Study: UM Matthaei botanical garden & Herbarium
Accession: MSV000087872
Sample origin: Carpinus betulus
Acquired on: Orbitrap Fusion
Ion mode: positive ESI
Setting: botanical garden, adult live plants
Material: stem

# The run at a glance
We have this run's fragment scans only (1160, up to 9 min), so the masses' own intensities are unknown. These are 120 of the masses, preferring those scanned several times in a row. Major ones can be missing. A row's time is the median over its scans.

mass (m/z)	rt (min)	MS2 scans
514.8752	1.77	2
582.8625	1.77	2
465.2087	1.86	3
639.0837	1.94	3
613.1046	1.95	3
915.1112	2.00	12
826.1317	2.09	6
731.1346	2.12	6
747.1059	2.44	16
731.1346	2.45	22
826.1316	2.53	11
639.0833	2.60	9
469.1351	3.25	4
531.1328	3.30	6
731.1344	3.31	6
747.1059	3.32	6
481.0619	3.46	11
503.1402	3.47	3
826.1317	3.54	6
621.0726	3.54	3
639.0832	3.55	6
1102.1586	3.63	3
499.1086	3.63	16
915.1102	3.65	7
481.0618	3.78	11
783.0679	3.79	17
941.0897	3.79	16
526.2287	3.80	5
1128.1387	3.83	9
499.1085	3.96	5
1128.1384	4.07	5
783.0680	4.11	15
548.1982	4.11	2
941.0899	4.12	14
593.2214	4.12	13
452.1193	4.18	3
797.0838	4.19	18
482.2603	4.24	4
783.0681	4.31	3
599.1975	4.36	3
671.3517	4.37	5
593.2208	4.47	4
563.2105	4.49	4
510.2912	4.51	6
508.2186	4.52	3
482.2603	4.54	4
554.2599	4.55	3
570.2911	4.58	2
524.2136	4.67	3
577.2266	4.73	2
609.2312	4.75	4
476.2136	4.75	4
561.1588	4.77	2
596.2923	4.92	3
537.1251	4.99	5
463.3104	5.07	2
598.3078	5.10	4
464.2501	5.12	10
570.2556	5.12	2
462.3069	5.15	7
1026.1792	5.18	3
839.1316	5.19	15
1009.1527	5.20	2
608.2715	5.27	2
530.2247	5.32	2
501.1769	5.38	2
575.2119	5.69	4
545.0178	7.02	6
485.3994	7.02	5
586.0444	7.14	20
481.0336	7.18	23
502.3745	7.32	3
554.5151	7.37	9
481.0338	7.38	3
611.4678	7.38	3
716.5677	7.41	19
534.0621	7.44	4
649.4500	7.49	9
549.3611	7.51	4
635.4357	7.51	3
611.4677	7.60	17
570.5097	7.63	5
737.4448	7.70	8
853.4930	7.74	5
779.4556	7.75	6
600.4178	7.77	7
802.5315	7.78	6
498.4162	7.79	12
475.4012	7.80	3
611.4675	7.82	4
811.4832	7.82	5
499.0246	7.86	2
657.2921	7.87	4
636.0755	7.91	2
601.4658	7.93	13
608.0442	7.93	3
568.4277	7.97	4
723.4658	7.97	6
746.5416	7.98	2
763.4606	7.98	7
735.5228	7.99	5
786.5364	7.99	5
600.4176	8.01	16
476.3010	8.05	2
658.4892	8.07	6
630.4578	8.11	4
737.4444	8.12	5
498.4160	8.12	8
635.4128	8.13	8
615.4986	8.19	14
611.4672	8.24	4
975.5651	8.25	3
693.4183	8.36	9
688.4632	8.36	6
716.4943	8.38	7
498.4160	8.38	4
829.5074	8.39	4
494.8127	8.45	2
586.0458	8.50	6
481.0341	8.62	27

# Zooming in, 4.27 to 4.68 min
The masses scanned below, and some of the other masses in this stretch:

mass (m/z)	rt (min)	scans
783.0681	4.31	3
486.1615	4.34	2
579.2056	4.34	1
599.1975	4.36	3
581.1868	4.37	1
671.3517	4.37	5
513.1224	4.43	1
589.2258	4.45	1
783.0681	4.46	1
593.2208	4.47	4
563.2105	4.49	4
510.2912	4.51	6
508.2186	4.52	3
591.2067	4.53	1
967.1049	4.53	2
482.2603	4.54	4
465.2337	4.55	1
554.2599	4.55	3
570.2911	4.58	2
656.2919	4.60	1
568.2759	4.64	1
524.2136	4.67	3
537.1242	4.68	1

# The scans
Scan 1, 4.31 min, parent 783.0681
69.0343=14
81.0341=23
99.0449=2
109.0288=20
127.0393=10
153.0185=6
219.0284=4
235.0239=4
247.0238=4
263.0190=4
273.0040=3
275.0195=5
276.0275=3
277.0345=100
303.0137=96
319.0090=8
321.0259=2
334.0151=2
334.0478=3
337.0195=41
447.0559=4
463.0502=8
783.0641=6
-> C34H23O22+; most likely C34H22O22 as [M+H]+. No structure assigned. Likely class: Tannins.
Assigned peaks: 783.0641 precursor; 463.0502 C20H15O13+; 337.0195 C14H9O10+; 277.0345 C13H9O7+; 275.0195 C13H7O7+; 235.0239 C11H7O6+; 219.0284 C11H7O5+; 153.0185 C7H5O4+; 127.0393 C6H7O3+; 109.0288 C6H5O2+; 81.0341 C5H5O+; 69.0343 C4H5O+

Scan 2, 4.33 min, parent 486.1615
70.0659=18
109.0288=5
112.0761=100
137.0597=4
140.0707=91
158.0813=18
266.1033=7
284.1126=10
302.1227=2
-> Formula candidates: C21H28NO12+ 0.88. Assuming C21H28NO12+: assigned ions: 284.1126 C13H18NO6+, 266.1033 C13H16NO5+, 158.0813 C7H12NO3+, 137.0597 C8H9O2+, 109.0288 C6H5O2+.

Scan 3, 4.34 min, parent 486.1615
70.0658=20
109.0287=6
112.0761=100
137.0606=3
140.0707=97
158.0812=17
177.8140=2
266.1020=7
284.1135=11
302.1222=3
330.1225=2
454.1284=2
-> Formula candidates: C21H28NO12+ 0.82. Assuming C21H28NO12+: assigned ions: 284.1135 C13H18NO6+, 266.1020 C13H16NO5+, 158.0812 C7H12NO3+, 109.0287 C6H5O2+.

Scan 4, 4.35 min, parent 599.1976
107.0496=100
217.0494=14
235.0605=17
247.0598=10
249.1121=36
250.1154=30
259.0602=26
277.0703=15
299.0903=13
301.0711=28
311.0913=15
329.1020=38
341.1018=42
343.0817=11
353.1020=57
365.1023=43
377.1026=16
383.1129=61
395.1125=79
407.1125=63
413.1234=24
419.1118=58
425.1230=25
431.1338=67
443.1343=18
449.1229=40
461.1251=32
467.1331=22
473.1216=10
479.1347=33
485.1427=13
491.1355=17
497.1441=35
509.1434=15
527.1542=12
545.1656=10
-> Tentatively Phloretin + C-Hex, C-Hex, O=C(CCc1ccc(O)cc1)c1c(O)c(C2OC(CO)C(O)C(O)C2O)c(O)c(C2OC(CO)C(O)C(O)C2O)c1O (C27H34O15, [M+H]+). Likely class: Linear 1,3-diarylpropanoids.
Assigned peaks: 545.1656 C27H29O12+ (3 H2O lost); 527.1542 C27H27O11+; 509.1434 C27H25O10+; 497.1441 C26H25O10+; 485.1427 C25H25O10+; 479.1347 C26H23O9+; 467.1331 C25H23O9+; 449.1229 C25H21O8+; 431.1338 C22H23O9+ (C5H12O6 lost); 419.1118 C24H19O7+; 343.0817 C18H15O7+; 341.1018 C19H17O6+; 329.1020 C18H17O6+; 311.0913 C18H15O5+; 301.0711 C16H13O6+; 299.0903 C17H15O5+; 277.0703 C14H13O6+; 259.0602 C14H11O5+; 249.1121 C14H17O4+; 247.0598 C13H11O5+; 235.0605 C12H11O5+; 217.0494 C12H9O4+; 107.0496 C7H7O+
Possible structures for C27H34O15 [M+H]+ (probability): Phloretin + C-Hex, C-Hex, O=C(CCc1ccc(O)cc1)c1c(O)c(C2OC(CO)C(O)C(O)C2O)c(O)c(C2OC(CO)C(O)C(O)C2O)c1O 0.52; O=C(CCc1cc(C2OC(CO)C(O)C(O)C2O)c(O)c(C2OC(CO)C(O)C(O)C2O)c1)c1c(O)cc(O)cc1O 0.03; not listed 0.45

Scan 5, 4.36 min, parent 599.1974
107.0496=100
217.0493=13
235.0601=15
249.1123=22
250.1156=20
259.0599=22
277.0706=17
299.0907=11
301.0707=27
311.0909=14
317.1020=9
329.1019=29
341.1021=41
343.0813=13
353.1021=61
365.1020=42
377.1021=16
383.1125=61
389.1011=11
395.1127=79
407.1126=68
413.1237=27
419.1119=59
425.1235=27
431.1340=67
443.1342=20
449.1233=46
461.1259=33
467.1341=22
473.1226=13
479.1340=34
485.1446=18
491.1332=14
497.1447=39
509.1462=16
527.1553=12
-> Tentatively Phloretin + C-Hex, C-Hex, O=C(CCc1ccc(O)cc1)c1c(O)c(C2OC(CO)C(O)C(O)C2O)c(O)c(C2OC(CO)C(O)C(O)C2O)c1O (C27H34O15, [M+H]+). Likely class: Linear 1,3-diarylpropanoids.
Assigned peaks: 527.1553 C27H27O11+; 509.1462 C27H25O10+; 497.1447 C26H25O10+; 485.1446 C25H25O10+; 479.1340 C26H23O9+; 467.1341 C25H23O9+; 449.1233 C25H21O8+; 431.1340 C22H23O9+ (C5H12O6 lost); 419.1119 C24H19O7+; 343.0813 C18H15O7+; 341.1021 C19H17O6+; 329.1019 C18H17O6+; 317.1020 C17H17O6+; 311.0909 C18H15O5+; 301.0707 C16H13O6+; 299.0907 C17H15O5+; 277.0706 C14H13O6+; 259.0599 C14H11O5+; 249.1123 C14H17O4+; 235.0601 C12H11O5+; 217.0493 C12H9O4+; 107.0496 C7H7O+
Possible structures for C27H34O15 [M+H]+ (probability): Phloretin + C-Hex, C-Hex, O=C(CCc1ccc(O)cc1)c1c(O)c(C2OC(CO)C(O)C(O)C2O)c(O)c(C2OC(CO)C(O)C(O)C2O)c1O 0.52; O=C(CCc1cc(C2OC(CO)C(O)C(O)C2O)c(O)c(C2OC(CO)C(O)C(O)C2O)c1)c1c(O)cc(O)cc1O 0.03; not listed 0.45

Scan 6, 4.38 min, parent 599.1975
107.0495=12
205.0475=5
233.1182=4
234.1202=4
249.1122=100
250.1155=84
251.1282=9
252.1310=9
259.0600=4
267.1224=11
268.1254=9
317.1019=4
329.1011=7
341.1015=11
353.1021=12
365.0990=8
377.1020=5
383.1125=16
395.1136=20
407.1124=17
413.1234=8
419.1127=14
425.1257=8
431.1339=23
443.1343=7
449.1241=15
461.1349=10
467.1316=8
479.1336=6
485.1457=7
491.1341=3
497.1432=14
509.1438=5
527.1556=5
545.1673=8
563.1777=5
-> [M+H]+ of C27H34O15; probably Phloretin + C-Hex, C-Hex, O=C(CCc1ccc(O)cc1)c1c(O)c(C2OC(CO)C(O)C(O)C2O)c(O)c(C2OC(CO)C(O)C(O)C2O)c1O or a near isomer. Likely class: Linear 1,3-diarylpropanoids.
Assigned peaks: 563.1777 C27H31O13+ (2 H2O lost); 545.1673 C27H29O12+ (3 H2O lost); 527.1556 C27H27O11+; 509.1438 C27H25O10+; 497.1432 C26H25O10+; 485.1457 C25H25O10+; 479.1336 C26H23O9+; 449.1241 C25H21O8+; 431.1339 C22H23O9+ (C5H12O6 lost); 419.1127 C24H19O7+; 341.1015 C19H17O6+; 329.1011 C18H17O6+; 267.1224 C14H19O5+; 251.1282 C14H19O4+; 249.1122 C14H17O4+; 233.1182 C14H17O3+; 107.0495 C7H7O+
Possible structures for C27H34O15 [M+H]+ (probability): Phloretin + C-Hex, C-Hex, O=C(CCc1ccc(O)cc1)c1c(O)c(C2OC(CO)C(O)C(O)C2O)c(O)c(C2OC(CO)C(O)C(O)C2O)c1O 0.41; not listed 0.59

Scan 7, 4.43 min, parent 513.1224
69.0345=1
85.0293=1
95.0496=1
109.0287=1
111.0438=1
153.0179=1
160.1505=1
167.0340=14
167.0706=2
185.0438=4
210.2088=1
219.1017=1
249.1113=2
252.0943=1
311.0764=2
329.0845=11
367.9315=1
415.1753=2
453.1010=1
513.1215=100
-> Best ion formula, uncertain: C20H26NaO14+.
Assigned peaks: 513.1215 precursor; 453.1010 C18H22NaO12+ (C2H4O2 lost); 329.0845 C12H18NaO9+ (C8H8O5 lost); 311.0764 C14H15O8+; 249.1113 C14H17O4+; 219.1017 C13H15O3+; 185.0438 C8H9O5+; 167.0706 C9H11O3+; 167.0340 C8H7O4+; 153.0179 C7H5O4+; 111.0438 C6H7O2+; 109.0287 C6H5O2+; 95.0496 C6H7O+; 85.0293 C4H5O2+; 69.0345 C4H5O+

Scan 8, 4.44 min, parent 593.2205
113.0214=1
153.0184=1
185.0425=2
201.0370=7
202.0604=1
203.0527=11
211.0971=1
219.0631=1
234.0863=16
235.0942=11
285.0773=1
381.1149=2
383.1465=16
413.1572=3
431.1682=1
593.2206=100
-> [M+Na]+ of C27H38O13; a weak lead is Rourinoside, COc1cc(C(OC2OC(CO)C(O)C(O)C2O)C(CO)Oc2c(OC)cc(CCCO)cc2OC)ccc1O or something close to it.
Assigned peaks: 593.2206 precursor; 431.1682 C21H28NaO8+ (C6H10O5 lost); 413.1572 C21H26NaO7+ (C6H12O6 lost); 383.1465 C20H24NaO6+; 381.1149 C16H22NaO9+; 285.0773 C16H13O5+; 235.0942 C11H16NaO4+; 234.0863 C11H15NaO4+•; 211.0971 C11H15O4+; 203.0527 C6H12NaO6+; 201.0370 C6H10NaO6+; 185.0425 C6H10NaO5+; 113.0214 C3H6NaO3+
Possible structures for C27H38O13 [M+Na]+ (probability): Rourinoside, COc1cc(C(OC2OC(CO)C(O)C(O)C2O)C(CO)Oc2c(OC)cc(CCCO)cc2OC)ccc1O 0.42; not listed 0.58

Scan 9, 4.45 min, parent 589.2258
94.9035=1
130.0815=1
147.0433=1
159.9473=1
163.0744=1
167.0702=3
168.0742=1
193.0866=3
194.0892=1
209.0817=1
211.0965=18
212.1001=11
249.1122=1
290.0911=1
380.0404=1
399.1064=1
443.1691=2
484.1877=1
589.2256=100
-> C25H42KO13+; most likely C25H42O13 as [M+K]+. No structure assigned. This ion alone may not settle the call.
Assigned peaks: 589.2256 precursor; 443.1691 C19H32KO9+ (C6H10O4 lost); 399.1064 C16H24KO9+ (C9H18O4 lost); 249.1122 C14H17O4+; 211.0965 C11H15O4+; 209.0817 C11H13O4+; 193.0866 C11H13O3+; 167.0702 C9H11O3+

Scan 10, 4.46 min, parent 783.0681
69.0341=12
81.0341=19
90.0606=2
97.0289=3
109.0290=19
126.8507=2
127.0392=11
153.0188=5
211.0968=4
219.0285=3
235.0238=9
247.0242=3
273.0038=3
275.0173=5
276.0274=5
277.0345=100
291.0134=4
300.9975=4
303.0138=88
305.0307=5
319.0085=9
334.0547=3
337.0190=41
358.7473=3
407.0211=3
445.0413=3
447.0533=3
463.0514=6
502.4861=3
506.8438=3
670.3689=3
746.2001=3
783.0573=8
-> C34H23O22+; most likely C34H22O22 as [M+H]+. No structure assigned. Likely class: Tannins.
Assigned peaks: 463.0514 C20H15O13+; 337.0190 C14H9O10+; 305.0307 C14H9O8+; 277.0345 C13H9O7+; 235.0238 C11H7O6+; 153.0188 C7H5O4+; 127.0392 C6H7O3+; 109.0290 C6H5O2+; 81.0341 C5H5O+; 69.0341 C4H5O+

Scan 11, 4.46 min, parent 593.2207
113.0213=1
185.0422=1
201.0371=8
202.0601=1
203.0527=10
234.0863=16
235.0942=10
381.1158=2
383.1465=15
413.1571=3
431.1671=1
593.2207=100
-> [M+Na]+ of C27H38O13; a weak lead is Rourinoside, COc1cc(C(OC2OC(CO)C(O)C(O)C2O)C(CO)Oc2c(OC)cc(CCCO)cc2OC)ccc1O or something close to it. Likely class: Lignan glycosides.
Assigned peaks: 593.2207 precursor; 431.1671 C21H28NaO8+ (C6H10O5 lost); 413.1571 C21H26NaO7+ (C6H12O6 lost); 383.1465 C20H24NaO6+; 381.1158 C16H22NaO9+; 235.0942 C11H16NaO4+; 234.0863 C11H15NaO4+•; 203.0527 C6H12NaO6+; 201.0371 C6H10NaO6+; 185.0422 C6H10NaO5+; 113.0213 C3H6NaO3+
Possible structures for C27H38O13 [M+Na]+ (probability): Rourinoside, COc1cc(C(OC2OC(CO)C(O)C(O)C2O)C(CO)Oc2c(OC)cc(CCCO)cc2OC)ccc1O 0.42; not listed 0.58

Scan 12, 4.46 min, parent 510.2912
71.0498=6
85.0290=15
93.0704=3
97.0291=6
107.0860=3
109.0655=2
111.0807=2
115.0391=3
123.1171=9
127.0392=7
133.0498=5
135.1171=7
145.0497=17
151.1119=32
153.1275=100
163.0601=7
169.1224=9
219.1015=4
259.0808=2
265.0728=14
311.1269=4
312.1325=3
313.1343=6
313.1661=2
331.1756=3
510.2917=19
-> Best ion formula, uncertain: C23H44NO11+.
Assigned peaks: 510.2917 precursor; 169.1224 C10H17O2+; 163.0601 C6H11O5+; 153.1275 C10H17O+; 151.1119 C10H15O+; 145.0497 C6H9O4+; 135.1171 C10H15+; 133.0498 C5H9O4+; 127.0392 C6H7O3+; 123.1171 C9H15+; 97.0291 C5H5O2+; 85.0290 C4H5O2+; 71.0498 C4H7O+

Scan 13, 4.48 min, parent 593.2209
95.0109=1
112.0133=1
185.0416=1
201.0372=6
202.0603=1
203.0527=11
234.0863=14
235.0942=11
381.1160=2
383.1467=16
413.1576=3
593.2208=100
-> [M+Na]+ of C27H38O13; a weak lead is Rourinoside, COc1cc(C(OC2OC(CO)C(O)C(O)C2O)C(CO)Oc2c(OC)cc(CCCO)cc2OC)ccc1O or something close to it. Likely class: Lignan glycosides.
Assigned peaks: 593.2208 precursor; 413.1576 C21H26NaO7+ (C6H12O6 lost); 383.1467 C20H24NaO6+; 381.1160 C16H22NaO9+; 235.0942 C11H16NaO4+; 234.0863 C11H15NaO4+•; 203.0527 C6H12NaO6+; 201.0372 C6H10NaO6+; 185.0416 C6H10NaO5+
Possible structures for C27H38O13 [M+Na]+ (probability): Rourinoside, COc1cc(C(OC2OC(CO)C(O)C(O)C2O)C(CO)Oc2c(OC)cc(CCCO)cc2OC)ccc1O 0.42; not listed 0.58

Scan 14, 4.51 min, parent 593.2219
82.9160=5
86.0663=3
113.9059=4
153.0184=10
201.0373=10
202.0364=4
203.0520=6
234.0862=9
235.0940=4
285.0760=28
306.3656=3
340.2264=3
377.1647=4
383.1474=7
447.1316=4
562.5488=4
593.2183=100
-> C27H38NaO13+; most likely C27H38O13 as [M+Na]+. No structure assigned. This scan alone may not settle the call.
Assigned peaks: 593.2183 precursor; 383.1474 C20H24NaO6+; 377.1647 C13H29O12+; 340.2264 C19H32O5+•; 285.0760 C16H13O5+; 235.0940 C11H16NaO4+; 234.0862 C11H15NaO4+•; 203.0520 C6H12NaO6+; 201.0373 C6H10NaO6+; 153.0184 C7H5O4+
Possible structures for C27H38O13 [M+Na]+ (probability): Rourinoside, COc1cc(C(OC2OC(CO)C(O)C(O)C2O)C(CO)Oc2c(OC)cc(CCCO)cc2OC)ccc1O 0.39; COc1cc(C(O)C(CO)Oc2c(OC)cc(CCCO)cc2OC)ccc1OC1OC(CO)C(O)C(O)C1O 0.03; not listed 0.58

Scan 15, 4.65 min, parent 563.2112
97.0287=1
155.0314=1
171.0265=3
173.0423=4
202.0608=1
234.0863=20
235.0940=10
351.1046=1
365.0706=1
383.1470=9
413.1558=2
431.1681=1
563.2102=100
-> C26H36NaO12+; most likely C26H36O12 as [M+Na]+. No structure assigned. Likely class: Lignan glycosides.
Assigned peaks: 563.2102 precursor; 431.1681 C21H28NaO8+ (C5H8O4 lost); 413.1558 C21H26NaO7+ (C5H10O5 lost); 383.1470 C20H24NaO6+ (C6H12O6 lost); 351.1046 C15H20NaO8+; 235.0940 C11H16NaO4+; 234.0863 C11H15NaO4+•; 173.0423 C5H10NaO5+; 171.0265 C5H8NaO5+; 155.0314 C5H8NaO4+
Possible structures for C26H36O12 [M+Na]+ (probability): COc1cc(C(OC2OCC(O)C(O)C2O)C(CO)Oc2c(OC)cc(CCCO)cc2OC)ccc1O (in silico) 0.15; not listed 0.85

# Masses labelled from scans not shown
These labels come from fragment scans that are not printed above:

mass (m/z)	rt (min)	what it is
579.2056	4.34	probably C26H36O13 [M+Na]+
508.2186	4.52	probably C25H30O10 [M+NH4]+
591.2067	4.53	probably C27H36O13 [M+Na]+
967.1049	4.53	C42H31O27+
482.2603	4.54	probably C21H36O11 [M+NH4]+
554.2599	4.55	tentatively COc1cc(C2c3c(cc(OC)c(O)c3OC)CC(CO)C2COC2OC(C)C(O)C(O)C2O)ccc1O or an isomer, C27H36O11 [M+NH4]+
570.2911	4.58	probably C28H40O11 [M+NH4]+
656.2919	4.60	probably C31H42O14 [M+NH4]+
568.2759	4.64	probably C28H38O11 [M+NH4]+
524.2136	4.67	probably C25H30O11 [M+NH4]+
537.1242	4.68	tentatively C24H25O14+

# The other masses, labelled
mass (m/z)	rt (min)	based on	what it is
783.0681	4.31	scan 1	probably C34H22O22 [M+H]+
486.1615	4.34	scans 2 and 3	unknown
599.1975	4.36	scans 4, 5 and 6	likely Phloretin + C-Hex, C-Hex or an isomer, C27H34O15 [M+H]+
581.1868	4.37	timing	probably [M+H-H2O]+ of the molecule that gives 599.1975 (likely Phloretin + C-Hex, C-Hex or an isomer)
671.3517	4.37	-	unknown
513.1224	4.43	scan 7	tentatively C20H26NaO14+
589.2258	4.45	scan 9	probably C25H42O13 [M+K]+
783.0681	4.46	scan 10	probably C34H22O22 [M+H]+
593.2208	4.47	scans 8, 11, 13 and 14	tentatively Rourinoside or an isomer, C27H38O13 [M+Na]+
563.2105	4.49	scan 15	probably C26H36O12 [M+Na]+
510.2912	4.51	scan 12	tentatively C23H44NO11+
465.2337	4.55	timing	probably [M+H]+ of the molecule that gives 482.2603 (C21H36O11)

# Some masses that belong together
- At 4.36 min, 2 masses probably come from one molecule, likely Phloretin + C-Hex, C-Hex or an isomer (C27H34O15): 599.1975 [M+H]+ and 581.1868 [M+H-H2O]+.
- At 4.54 min, 2 masses probably come from one molecule, C21H36O11: 482.2603 [M+NH4]+ and 465.2337 [M+H]+.